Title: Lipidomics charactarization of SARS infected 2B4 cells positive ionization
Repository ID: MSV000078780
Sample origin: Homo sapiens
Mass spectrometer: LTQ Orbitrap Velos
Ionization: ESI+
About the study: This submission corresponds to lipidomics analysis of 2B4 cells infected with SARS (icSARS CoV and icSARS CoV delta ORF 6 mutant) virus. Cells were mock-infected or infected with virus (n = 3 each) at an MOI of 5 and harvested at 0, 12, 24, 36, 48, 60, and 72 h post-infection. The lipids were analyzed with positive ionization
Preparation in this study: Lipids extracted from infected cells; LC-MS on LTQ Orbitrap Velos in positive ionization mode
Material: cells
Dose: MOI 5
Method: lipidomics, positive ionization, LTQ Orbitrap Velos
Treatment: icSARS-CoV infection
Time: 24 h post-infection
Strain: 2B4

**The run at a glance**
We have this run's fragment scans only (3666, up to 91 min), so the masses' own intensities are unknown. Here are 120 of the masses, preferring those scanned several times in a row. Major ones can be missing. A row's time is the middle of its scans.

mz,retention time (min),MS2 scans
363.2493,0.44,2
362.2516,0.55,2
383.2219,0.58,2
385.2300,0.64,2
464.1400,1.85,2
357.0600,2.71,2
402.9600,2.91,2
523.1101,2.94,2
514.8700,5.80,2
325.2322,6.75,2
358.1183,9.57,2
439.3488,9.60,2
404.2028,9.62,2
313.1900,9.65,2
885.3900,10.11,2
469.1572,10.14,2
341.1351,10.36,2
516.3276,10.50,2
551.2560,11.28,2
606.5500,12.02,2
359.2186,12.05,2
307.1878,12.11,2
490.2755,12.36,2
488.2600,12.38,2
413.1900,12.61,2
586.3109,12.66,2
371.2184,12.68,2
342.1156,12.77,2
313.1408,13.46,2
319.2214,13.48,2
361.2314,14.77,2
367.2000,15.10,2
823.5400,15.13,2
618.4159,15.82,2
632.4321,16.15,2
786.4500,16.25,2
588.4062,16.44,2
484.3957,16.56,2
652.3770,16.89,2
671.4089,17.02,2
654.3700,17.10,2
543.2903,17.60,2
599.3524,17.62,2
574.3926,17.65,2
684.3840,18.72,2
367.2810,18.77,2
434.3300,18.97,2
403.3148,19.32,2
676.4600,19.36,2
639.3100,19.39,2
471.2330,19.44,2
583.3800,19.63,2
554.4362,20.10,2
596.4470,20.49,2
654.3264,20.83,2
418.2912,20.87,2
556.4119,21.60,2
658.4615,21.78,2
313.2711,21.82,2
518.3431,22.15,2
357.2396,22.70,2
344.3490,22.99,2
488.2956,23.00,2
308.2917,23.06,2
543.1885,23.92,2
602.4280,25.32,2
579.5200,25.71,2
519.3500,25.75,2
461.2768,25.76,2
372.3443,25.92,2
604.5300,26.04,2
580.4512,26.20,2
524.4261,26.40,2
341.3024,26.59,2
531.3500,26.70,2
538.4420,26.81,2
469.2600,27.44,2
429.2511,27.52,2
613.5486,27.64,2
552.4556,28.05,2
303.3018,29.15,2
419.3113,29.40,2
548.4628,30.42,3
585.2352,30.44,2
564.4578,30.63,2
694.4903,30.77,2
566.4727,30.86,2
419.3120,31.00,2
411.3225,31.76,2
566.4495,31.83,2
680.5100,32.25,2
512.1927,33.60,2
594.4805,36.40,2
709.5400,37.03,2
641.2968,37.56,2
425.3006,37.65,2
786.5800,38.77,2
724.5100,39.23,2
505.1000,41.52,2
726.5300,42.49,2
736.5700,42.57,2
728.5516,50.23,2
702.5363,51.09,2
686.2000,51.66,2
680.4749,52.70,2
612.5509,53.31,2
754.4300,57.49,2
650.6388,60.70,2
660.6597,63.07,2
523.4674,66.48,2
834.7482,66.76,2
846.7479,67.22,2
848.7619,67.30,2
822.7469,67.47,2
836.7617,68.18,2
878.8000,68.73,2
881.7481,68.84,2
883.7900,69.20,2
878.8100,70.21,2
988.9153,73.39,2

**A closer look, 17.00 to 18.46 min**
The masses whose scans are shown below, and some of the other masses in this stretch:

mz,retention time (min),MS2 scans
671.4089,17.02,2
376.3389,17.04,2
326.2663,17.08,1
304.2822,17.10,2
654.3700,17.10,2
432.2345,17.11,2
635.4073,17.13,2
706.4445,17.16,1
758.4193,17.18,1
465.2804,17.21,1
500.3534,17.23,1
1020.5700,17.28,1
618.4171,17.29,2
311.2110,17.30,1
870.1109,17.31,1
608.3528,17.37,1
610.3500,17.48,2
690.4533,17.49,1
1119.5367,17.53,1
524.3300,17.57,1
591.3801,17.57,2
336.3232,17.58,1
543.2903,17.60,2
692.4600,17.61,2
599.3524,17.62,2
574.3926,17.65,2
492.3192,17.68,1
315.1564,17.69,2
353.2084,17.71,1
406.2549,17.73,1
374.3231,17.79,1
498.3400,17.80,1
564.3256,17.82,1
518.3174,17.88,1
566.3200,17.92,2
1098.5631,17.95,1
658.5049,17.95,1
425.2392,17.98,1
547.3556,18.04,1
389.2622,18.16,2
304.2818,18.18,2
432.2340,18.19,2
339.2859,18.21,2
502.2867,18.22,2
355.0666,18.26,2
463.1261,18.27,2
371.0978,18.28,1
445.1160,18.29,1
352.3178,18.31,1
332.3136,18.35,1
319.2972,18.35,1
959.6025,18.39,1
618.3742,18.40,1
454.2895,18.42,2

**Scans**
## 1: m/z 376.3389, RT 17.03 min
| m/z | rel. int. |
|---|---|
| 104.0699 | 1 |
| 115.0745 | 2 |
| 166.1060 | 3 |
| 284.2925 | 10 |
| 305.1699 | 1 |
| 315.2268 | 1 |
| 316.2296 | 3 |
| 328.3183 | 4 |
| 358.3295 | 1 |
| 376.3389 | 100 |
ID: Composition C21H46NO4+; not identified further. Estimated probability 0.97.
Chance of each structure for C21H46NO4 [M]+:
- CCCCCCCCCCCCCCC[N+](CO)(CCO)CC(O)CO (in silico) (6%)
- CCCCCCCCCCCCCCC[N+](CCO)(CCO)CC(O)O (in silico) (4%)
- something else (90%)
Assigned peaks:
- 104.0699 C4H10NO2+
- 115.0745 C6H11O2+
- 166.1060 C6H16NO4+
- 284.2925 C18H38NO+ (loss of C3H8O3)
- 328.3183 C20H42NO2+ (loss of CH4O2)
- 358.3295 C21H44NO3+ (loss of H2O)
- 376.3389 precursor

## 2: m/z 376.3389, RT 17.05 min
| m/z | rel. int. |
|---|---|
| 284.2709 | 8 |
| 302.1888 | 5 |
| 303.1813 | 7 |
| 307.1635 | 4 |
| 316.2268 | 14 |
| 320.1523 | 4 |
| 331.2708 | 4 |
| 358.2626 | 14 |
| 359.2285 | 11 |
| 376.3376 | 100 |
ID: Composition C21H46NO4+; not identified further. A better scan would help confirm this.

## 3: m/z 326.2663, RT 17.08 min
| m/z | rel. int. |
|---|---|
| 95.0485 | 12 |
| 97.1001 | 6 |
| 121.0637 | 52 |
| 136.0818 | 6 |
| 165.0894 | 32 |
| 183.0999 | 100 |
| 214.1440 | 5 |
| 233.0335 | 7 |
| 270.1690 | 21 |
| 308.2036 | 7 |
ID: Tentative composition C19H36NO3+. Estimated probability 0.57.
Chance of each structure for C19H32O3 [M+NH4]+:
- 2-[2-(4-nonylphenoxy)ethoxy]ethanol, CCCCCCCCCc1ccc(OCCOCCO)cc1 (28%)
- something else (72%)
Assigned peaks:
- 95.0485 C6H7O+
- 97.1001 C7H13+
- 121.0637 C8H9O+
- 165.0894 C10H13O2+
- 183.0999 C10H15O3+ (loss of C9H21N)

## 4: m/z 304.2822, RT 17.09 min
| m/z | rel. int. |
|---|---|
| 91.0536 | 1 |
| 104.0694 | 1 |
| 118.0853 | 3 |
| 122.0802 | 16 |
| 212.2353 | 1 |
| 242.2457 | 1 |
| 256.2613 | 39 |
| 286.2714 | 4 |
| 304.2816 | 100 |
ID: [M+H]+ of C17H37NO3; a weak lead is N,N-bis(2-hydroxyethyl)tridecan-1-amine oxide, CCCCCCCCCCCCC[N+]([O-])(CCO)CCO or something close to it. Estimated probability 0.52.
Chance of each structure for C17H37NO3 [M+H]+:
- N,N-bis(2-hydroxyethyl)tridecan-1-amine oxide, CCCCCCCCCCCCC[N+]([O-])(CCO)CCO (40%)
- something else (60%)
Assigned peaks:
- 118.0853 C5H12NO2+ (loss of C12H26O)
- 122.0802 C4H12NO3+ (loss of C13H26)
- 256.2613 C16H34NO+ (loss of CH4O2)
- 286.2714 C17H36NO2+ (loss of H2O)
- 304.2816 precursor

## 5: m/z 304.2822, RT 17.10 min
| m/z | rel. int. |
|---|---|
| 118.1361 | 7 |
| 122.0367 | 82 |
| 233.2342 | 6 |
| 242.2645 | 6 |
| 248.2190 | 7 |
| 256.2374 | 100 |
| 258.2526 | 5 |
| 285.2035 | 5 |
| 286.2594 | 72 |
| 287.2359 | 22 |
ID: Composition C17H38NO3+; not identified further. A better scan would help confirm this.

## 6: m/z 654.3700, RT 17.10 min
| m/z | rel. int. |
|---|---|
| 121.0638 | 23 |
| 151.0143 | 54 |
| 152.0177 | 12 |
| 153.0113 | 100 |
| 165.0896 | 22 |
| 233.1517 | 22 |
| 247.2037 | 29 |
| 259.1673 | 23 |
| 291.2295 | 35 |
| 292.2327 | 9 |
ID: By mass alone: 121.0638 C8H9O+.

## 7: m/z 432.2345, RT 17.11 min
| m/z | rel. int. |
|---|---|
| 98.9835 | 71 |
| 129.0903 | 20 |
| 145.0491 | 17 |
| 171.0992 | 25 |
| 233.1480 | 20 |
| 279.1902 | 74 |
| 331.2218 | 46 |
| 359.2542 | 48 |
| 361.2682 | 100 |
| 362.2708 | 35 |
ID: Tentative composition C24H34NO6+. A better scan would help confirm this.

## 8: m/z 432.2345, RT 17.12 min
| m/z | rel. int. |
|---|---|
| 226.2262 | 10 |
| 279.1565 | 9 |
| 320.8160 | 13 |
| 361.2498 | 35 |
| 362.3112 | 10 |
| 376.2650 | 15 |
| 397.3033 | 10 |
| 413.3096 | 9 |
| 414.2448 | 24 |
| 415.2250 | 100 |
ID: Tentative composition C24H34NO6+. A better scan would help confirm this. Some main peaks are unassigned, so the spectrum may be mixed.

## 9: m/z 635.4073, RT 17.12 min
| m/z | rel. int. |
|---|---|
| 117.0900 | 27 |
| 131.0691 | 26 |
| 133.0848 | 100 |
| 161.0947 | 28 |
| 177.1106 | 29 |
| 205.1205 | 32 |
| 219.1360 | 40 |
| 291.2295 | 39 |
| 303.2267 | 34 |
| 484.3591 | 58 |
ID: By mass alone: 133.0848 C6H13O3+, 131.0691 C6H11O3+, 117.0900 C6H13O2+.

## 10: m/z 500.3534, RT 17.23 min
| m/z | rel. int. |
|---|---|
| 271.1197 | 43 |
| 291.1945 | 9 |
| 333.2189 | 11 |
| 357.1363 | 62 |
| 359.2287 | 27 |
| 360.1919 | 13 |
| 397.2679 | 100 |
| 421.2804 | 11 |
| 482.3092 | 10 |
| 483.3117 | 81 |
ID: Composition C27H50NO7+; not identified further. A better scan would help confirm this. Some main peaks are unassigned, so the spectrum may be mixed.

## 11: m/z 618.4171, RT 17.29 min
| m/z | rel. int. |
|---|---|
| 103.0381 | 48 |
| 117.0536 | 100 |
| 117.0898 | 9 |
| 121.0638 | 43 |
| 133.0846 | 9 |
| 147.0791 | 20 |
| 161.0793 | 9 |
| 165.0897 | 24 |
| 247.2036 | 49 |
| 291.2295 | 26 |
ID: [M+NH4]+ of C32H56O10; a weak lead is CCCCCCCCCc1ccc(OCCOCCOCCOCCOCCOCCOCCOCC(=O)OC)cc1 or something close to it. Estimated probability 0.52.
Chance of each structure for C32H56O10 [M+NH4]+:
- CCCCCCCCCc1ccc(OCCOCCOCCOCCOCCOCCOCCOCC(=O)OC)cc1 (35%)
- CCCCCCCCCc1ccc(OCCOCCOCCOCCOCCOCCOCCOCCC(=O)O)cc1 (23%)
- something else (42%)
Assigned peaks:
- 103.0381 C4H7O3+
- 117.0536 C5H9O3+
- 117.0898 C6H13O2+
- 121.0638 C8H9O+
- 133.0846 C6H13O3+
- 147.0791 C10H11O+
- 161.0793 C7H13O4+
- 165.0897 C10H13O2+
- 247.2036 C17H27O+
- 291.2295 C19H31O2+

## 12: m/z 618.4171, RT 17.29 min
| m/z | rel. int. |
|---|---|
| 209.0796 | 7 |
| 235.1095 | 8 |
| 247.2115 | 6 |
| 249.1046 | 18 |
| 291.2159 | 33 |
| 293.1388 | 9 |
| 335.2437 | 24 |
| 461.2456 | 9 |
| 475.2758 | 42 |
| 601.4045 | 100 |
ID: Tentative composition C32H60NO10+. A better scan would help confirm this. Some main peaks are unassigned, so the spectrum may be mixed.

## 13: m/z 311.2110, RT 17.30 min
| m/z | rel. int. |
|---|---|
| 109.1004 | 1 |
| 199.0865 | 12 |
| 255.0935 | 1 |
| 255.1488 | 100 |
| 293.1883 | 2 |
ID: Likely formula C18H31O2P ([M+H]+, ion C18H32O2P+). Estimated probability 0.79.
Chance of each structure for C18H31O2P [M+H]+:
- CC(C)(C)c1cc(C(C)(C)C)c(OPO)c(C(C)(C)C)c1 (in silico) (15%)
- something else (85%)
Assigned peaks:
- 199.0865 C10H16O2P+ (loss of C8H16)
- 255.1488 C14H24O2P+ (loss of C4H8)

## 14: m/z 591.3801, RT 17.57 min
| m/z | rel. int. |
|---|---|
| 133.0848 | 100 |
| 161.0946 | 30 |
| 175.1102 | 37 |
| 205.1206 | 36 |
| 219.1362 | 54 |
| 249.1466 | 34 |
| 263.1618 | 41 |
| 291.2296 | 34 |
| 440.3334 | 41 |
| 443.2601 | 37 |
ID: By mass alone: 133.0848 C6H13O3+. Formula candidates: C29H55N2O10+ 0.49.

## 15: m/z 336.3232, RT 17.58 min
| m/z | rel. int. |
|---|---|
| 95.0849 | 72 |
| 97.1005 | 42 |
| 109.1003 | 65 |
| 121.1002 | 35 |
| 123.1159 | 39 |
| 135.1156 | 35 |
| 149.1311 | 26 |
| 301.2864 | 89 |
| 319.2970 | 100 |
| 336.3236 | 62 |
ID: A weak lead: FA 22:2 amide, C22H41NO, [M+H]+. Estimated probability 0.79.
Assigned peaks:
- 95.0849 C7H11+
- 97.1005 C7H13+
- 109.1003 C8H13+
- 121.1002 C9H13+
- 123.1159 C9H15+
- 135.1156 C10H15+
- 149.1311 C11H17+ (loss of C11H25NO)
- 301.2864 C22H37+ (loss of H2O + NH3)
- 319.2970 C22H39O+ (loss of NH3)
- 336.3236 precursor

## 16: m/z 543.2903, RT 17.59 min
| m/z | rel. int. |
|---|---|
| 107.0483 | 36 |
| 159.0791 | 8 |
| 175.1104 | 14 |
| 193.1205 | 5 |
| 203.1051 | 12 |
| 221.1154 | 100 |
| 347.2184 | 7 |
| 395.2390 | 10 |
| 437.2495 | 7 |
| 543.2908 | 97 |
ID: Formula candidates: C31H43O8+ 0.85. Assuming C31H43O8+: peaks explained: 437.2495 C24H37O7+, 395.2390 C22H35O6+, 347.2184 C21H31O4+, 221.1154 C13H17O3+, 203.1051 C13H15O2+, 193.1205 C12H17O2+, 175.1104 C12H15O+, 159.0791 C11H11O+, 107.0483 C7H7O+.

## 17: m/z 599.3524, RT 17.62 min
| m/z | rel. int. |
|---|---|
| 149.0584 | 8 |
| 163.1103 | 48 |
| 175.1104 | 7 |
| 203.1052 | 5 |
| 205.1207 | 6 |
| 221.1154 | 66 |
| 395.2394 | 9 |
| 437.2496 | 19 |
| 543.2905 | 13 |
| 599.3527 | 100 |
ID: Mass differences fit C4H8 to 543.2905. Formula candidates: C35H51O8+ 0.76. The first would be C35H50O8 as [M+H]+. Assuming C35H51O8+: peaks explained: 543.2905 C31H43O8+, 437.2496 C24H37O7+, 395.2394 C22H35O6+, 221.1154 C13H17O3+, 205.1207 C13H17O2+, 203.1052 C13H15O2+, 175.1104 C12H15O+, 163.1103 C11H15O+, 149.0584 C9H9O2+.

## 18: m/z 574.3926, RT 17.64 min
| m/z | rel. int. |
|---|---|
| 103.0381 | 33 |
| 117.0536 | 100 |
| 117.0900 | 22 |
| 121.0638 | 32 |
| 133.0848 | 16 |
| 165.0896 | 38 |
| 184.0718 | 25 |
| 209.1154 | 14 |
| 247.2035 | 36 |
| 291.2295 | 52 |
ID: Likely formula C30H52O9 ([M+NH4]+, ion C30H56NO9+). Estimated probability 0.93.
Chance of each structure for C30H52O9 [M+NH4]+:
- CCCCCCCCCc1ccc(OCCOCCOCCOCCOCCOCCOCC(=O)OC)cc1 (43%)
- CCCCCCCCCc1ccc(OCCOCCOCCOCCOCCOCCOCCC(=O)O)cc1 (14%)
- something else (43%)
Assigned peaks:
- 103.0381 C4H7O3+
- 117.0536 C5H9O3+
- 117.0900 C6H13O2+
- 121.0638 C8H9O+
- 133.0848 C6H13O3+
- 165.0896 C10H13O2+
- 209.1154 C12H17O3+
- 247.2035 C17H27O+
- 291.2295 C19H31O2+

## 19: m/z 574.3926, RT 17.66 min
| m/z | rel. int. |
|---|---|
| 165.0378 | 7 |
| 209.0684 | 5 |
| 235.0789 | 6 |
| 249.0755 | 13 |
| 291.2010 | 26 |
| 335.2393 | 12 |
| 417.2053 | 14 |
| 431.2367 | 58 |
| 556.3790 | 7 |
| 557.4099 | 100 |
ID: Composition C30H56NO9+; not identified further. A better scan would help confirm this. Some main peaks are unassigned, so the spectrum may be mixed.

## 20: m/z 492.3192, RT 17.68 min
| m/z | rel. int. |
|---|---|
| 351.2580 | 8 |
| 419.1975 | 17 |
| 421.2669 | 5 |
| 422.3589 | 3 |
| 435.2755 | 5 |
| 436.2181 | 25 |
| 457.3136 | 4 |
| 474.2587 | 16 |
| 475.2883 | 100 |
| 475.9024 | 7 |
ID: Tentative composition C28H47NO4P+. A better scan would help confirm this.

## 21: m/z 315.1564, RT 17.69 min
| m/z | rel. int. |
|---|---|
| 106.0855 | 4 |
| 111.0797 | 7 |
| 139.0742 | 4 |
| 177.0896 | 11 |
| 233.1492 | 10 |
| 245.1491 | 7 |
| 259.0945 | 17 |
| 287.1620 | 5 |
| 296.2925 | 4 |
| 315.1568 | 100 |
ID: Tentative composition C19H23O4+. A better scan would help confirm this. Estimated probability 0.82.
Assigned peaks:
- 111.0797 C7H11O+
- 139.0742 C8H11O2+ (loss of C11H12O2)
- 177.0896 C11H13O2+ (loss of C8H10O2)
- 259.0945 C15H15O4+ (loss of C4H8)
- 287.1620 C18H23O3+ (loss of CO)
- 315.1568 precursor

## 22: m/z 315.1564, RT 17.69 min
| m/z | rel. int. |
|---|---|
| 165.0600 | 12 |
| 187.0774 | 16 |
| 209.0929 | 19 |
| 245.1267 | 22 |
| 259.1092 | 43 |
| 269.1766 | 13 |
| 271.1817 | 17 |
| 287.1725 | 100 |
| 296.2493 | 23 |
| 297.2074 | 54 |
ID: Tentative composition C19H23O4+. A better scan would help confirm this.

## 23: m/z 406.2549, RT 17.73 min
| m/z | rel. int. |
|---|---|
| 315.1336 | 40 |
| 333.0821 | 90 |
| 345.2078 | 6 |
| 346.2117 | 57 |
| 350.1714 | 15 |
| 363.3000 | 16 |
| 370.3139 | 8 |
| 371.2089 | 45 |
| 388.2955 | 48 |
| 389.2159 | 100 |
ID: Tentative composition C23H36NO5+.

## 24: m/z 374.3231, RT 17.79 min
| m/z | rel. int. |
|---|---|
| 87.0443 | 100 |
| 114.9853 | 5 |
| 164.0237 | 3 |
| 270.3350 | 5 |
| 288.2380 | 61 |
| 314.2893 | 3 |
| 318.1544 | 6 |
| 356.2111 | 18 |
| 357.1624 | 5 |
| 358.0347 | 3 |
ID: Composition C21H44NO4+; not identified further. A better scan would help confirm this. Estimated probability 0.97.
Assigned peaks:
- 87.0443 C4H7O2+

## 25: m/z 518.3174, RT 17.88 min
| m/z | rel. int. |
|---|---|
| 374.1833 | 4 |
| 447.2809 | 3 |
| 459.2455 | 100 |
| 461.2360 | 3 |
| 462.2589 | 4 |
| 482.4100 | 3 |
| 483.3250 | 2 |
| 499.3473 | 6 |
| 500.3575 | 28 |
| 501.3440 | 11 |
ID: A weak lead: LPC 16:0, C24H50NO7P, [M+Na]+. Estimated probability 0.58.
Assigned peaks:
- 459.2455 C21H41NaO7P+ (loss of C3H9N)

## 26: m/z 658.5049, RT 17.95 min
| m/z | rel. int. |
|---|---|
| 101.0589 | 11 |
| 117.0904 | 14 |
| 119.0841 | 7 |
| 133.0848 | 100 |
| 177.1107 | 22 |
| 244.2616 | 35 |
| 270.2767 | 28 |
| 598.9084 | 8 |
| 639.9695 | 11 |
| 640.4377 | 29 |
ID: Tentative composition C33H72NO11+. Estimated probability 0.73.
Assigned peaks:
- 101.0589 C5H9O2+
- 117.0904 C6H13O2+
- 119.0841 C9H11+
- 133.0848 C6H13O3+
- 177.1107 C8H17O4+
- 244.2616 C15H34NO+
- 270.2767 C17H36NO+

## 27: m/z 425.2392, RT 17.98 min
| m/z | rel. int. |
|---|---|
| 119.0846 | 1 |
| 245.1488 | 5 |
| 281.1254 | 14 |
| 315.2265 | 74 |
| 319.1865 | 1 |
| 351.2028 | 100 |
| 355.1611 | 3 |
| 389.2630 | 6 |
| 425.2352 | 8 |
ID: Formula candidates: C25H33N2O4+ 0.51; C21H39NaO5P+ 0.11. The first would be C25H32N2O4 as [M+H]+. Assuming C25H33N2O4+: assigned product ions: 351.2028 C22H27N2O2+, 281.1254 C17H17N2O2+.

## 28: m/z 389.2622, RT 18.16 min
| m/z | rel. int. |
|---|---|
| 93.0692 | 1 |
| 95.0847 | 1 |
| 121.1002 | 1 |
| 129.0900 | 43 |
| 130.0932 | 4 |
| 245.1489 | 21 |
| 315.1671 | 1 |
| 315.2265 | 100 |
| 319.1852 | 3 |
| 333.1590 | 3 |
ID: By mass alone: 129.0900 C7H13O2+.

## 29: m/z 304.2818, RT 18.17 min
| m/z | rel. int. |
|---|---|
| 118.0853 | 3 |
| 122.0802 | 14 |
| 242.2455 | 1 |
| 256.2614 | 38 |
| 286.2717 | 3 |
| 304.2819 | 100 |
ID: [M+H]+ of C17H37NO3; a weak lead is N,N-bis(2-hydroxyethyl)tridecan-1-amine oxide, CCCCCCCCCCCCC[N+]([O-])(CCO)CCO or something close to it. Estimated probability 0.52.
Chance of each structure for C17H37NO3 [M+H]+:
- N,N-bis(2-hydroxyethyl)tridecan-1-amine oxide, CCCCCCCCCCCCC[N+]([O-])(CCO)CCO (40%)
- something else (60%)
Assigned peaks:
- 118.0853 C5H12NO2+ (loss of C12H26O)
- 122.0802 C4H12NO3+ (loss of C13H26)
- 256.2614 C16H34NO+ (loss of CH4O2)
- 286.2717 C17H36NO2+ (loss of H2O)
- 304.2819 precursor

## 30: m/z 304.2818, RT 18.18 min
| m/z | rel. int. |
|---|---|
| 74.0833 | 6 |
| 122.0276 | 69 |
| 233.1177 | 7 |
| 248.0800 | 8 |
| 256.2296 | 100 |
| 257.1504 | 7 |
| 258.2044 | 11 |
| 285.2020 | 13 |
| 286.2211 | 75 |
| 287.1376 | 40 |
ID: Tentative composition C17H38NO3+. A better scan would help confirm this.

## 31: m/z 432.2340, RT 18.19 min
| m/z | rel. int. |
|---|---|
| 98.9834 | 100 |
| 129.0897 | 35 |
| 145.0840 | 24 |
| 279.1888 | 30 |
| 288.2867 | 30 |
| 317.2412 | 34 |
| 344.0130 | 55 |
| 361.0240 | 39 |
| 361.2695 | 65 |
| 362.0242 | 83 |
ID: Tentative composition C24H34NO6+. A better scan would help confirm this.

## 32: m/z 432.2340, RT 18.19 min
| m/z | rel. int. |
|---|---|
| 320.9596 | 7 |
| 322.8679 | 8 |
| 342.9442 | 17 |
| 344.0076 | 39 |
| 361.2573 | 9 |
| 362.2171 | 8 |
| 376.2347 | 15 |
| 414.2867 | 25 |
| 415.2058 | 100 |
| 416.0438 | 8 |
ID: Tentative composition C24H34NO6+. A better scan would help confirm this.

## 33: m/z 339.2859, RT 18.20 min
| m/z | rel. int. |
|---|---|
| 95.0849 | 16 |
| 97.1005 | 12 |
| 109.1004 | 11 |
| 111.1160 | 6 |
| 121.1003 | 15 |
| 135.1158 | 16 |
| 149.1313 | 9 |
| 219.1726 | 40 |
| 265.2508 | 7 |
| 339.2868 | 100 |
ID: Composition C21H39O3+; not identified further. Estimated probability 1.00.
Assigned peaks:
- 95.0849 C7H11+
- 97.1005 C7H13+
- 109.1004 C8H13+
- 111.1160 C8H15+
- 121.1003 C9H13+
- 135.1158 C10H15+
- 149.1313 C11H17+ (loss of C10H22O3)
- 265.2508 C18H33O+ (loss of C3H6O2)
- 339.2868 precursor

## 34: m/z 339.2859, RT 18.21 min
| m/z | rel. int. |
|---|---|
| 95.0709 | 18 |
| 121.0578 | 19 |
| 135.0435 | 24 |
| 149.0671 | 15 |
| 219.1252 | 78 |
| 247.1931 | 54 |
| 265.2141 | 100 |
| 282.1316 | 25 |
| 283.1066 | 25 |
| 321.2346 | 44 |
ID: Tentative composition C21H39O3+. Some main peaks are unassigned, so the spectrum may be mixed.

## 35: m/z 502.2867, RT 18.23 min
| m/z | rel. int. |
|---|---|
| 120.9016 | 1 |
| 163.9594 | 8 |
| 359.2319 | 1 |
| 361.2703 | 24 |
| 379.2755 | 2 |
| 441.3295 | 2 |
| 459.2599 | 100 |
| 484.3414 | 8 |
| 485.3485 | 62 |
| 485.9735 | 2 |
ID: Composition C23H46NNaO7P+; not identified further. A better scan would help confirm this. Some main peaks are unassigned, so the spectrum may be mixed.

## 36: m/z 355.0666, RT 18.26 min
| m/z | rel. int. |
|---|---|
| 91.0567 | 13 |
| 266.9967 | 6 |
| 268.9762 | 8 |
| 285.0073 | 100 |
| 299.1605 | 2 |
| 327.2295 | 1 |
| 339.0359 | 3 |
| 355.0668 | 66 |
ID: Likely siloxane background ion. Estimated probability 0.95.

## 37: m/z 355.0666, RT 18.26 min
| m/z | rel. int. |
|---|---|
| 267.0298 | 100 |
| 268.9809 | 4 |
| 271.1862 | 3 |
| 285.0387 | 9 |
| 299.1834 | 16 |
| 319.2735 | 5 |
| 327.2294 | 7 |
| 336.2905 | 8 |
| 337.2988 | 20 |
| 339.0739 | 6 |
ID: Likely siloxane background ion. A better scan would help confirm this. Estimated probability 0.93.

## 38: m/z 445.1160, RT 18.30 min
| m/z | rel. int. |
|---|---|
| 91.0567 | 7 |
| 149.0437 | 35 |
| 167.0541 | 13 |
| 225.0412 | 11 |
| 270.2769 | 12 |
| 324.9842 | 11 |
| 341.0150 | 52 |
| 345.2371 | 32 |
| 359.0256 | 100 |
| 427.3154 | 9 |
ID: Likely siloxane background ion. Estimated probability 0.95.

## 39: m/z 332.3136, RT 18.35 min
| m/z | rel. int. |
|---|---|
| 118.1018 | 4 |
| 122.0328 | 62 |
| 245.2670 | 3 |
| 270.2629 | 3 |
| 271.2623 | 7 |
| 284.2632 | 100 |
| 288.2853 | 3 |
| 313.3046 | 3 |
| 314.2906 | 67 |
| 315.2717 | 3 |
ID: Tentative composition C19H42NO3+. A better scan would help confirm this.

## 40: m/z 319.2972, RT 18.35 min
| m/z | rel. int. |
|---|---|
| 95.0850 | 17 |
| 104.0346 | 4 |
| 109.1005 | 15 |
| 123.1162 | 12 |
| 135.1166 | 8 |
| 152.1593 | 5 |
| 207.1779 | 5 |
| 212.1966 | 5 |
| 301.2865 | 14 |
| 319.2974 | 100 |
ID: Composition C22H39O+; not identified further. Estimated probability 0.97.
Chance of each structure for C22H38O [M+H]+:
- CC(O)C1C(C)CC2C3CCC4CCCCC4(C)C3CCC21C (10%)
- something else (90%)
Assigned peaks:
- 95.0850 C7H11+
- 109.1005 C8H13+
- 123.1162 C9H15+ (loss of C13H24O)
- 135.1166 C10H15+ (loss of C12H24O)
- 301.2865 C22H37+ (loss of H2O)
- 319.2974 precursor

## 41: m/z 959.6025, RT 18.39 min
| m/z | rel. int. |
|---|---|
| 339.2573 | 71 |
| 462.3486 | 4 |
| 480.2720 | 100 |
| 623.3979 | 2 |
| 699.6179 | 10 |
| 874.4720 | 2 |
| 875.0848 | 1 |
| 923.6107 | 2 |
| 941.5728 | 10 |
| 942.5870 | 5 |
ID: Probably LPE 18:1, C23H46NO7P, as [2M+H]+. This ion alone may not settle the call. Estimated probability 0.78.
Assigned peaks:
- 480.2720 C29H38NO5+
- 699.6179 C41H83N2O6+

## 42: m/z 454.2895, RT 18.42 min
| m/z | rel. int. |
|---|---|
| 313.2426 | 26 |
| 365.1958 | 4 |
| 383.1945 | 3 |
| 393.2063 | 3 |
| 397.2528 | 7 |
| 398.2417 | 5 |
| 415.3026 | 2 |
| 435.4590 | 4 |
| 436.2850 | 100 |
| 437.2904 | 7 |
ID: Composition C21H45NO7P+; not identified further. A better scan would help confirm this.

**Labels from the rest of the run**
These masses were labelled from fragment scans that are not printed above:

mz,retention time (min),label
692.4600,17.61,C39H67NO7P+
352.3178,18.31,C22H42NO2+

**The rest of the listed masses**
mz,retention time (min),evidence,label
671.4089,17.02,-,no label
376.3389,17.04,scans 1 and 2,C21H46NO4+
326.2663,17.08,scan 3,tentatively C19H36NO3+
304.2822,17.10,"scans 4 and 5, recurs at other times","tentatively N,N-bis(2-hydroxyethyl)tridecan-1-amine oxide or an isomer, C17H37NO3 [M+H]+, usually a lab contaminant (perhaps background, or a peak's tail)"
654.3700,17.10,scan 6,no label
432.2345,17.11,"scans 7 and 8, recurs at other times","tentatively C24H34NO6+ (perhaps background, or a peak's tail)"
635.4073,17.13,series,"probably an ethoxylated polymer, in a series 44.026 Da apart in neutral mass"
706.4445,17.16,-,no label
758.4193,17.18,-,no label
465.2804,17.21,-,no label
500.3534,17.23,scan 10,"probably C27H50NO7+ (the spectrum may be mixed), in a PEG-type series, so probably a contaminant"
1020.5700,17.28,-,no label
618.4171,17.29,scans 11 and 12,"tentatively CCCCCCCCCc1ccc(OCCOCCOCCOCCOCCOCCOCCOCC(=O)OC)cc1 or an isomer, C32H56O10 [M+NH4]+, usually a lab contaminant"
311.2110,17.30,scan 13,probably C18H31O2P [M+H]+
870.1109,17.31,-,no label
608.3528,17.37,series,"probably an ethoxylated polymer, in a series 44.026 Da apart in neutral mass"
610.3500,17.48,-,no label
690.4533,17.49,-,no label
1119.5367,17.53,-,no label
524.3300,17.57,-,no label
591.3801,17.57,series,"probably an ethoxylated polymer, in a series 44.026 Da apart in neutral mass"
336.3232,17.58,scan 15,"tentatively FA 22:2 amide, C22H41NO [M+H]+, usually a lab contaminant"
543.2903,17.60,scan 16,no label
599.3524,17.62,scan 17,no label
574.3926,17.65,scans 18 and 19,probably C30H52O9 [M+NH4]+
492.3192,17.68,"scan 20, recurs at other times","tentatively C28H47NO4P+ (perhaps background, or a peak's tail)"
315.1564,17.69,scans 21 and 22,tentatively C19H23O4+
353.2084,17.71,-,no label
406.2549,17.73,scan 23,tentatively C23H36NO5+
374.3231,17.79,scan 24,probably C21H44NO4+
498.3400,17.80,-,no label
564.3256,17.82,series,"probably an ethoxylated polymer, in a series 44.026 Da apart in neutral mass"
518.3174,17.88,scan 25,"tentatively LPC 16:0, C24H50NO7P [M+Na]+"
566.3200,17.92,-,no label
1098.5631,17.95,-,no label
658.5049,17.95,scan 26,tentatively C33H72NO11+
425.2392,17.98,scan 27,no label
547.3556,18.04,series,"probably an ethoxylated polymer, in a series 44.026 Da apart in neutral mass"
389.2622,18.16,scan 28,no label
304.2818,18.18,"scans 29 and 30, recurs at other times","tentatively N,N-bis(2-hydroxyethyl)tridecan-1-amine oxide or an isomer, C17H37NO3 [M+H]+, usually a lab contaminant (perhaps background, or a peak's tail)"
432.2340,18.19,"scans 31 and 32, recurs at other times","tentatively C24H34NO6+ (perhaps background, or a peak's tail)"
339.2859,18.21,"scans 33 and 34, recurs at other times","C21H39O3+ (perhaps background, or a peak's tail)"
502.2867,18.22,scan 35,probably C23H46NNaO7P+ (the spectrum may be mixed)
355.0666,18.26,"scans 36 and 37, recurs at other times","probably a siloxane background ion (perhaps background, or a peak's tail)"
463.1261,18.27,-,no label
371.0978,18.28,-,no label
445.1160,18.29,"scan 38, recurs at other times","probably a siloxane background ion (perhaps background, or a peak's tail)"
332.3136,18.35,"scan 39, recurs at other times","tentatively C19H42NO3+ (perhaps background, or a peak's tail)"
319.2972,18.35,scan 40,C22H39O+
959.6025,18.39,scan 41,"likely LPE 18:1, C23H46NO7P [2M+H]+"
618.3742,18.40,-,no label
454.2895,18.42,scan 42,probably C21H45NO7P+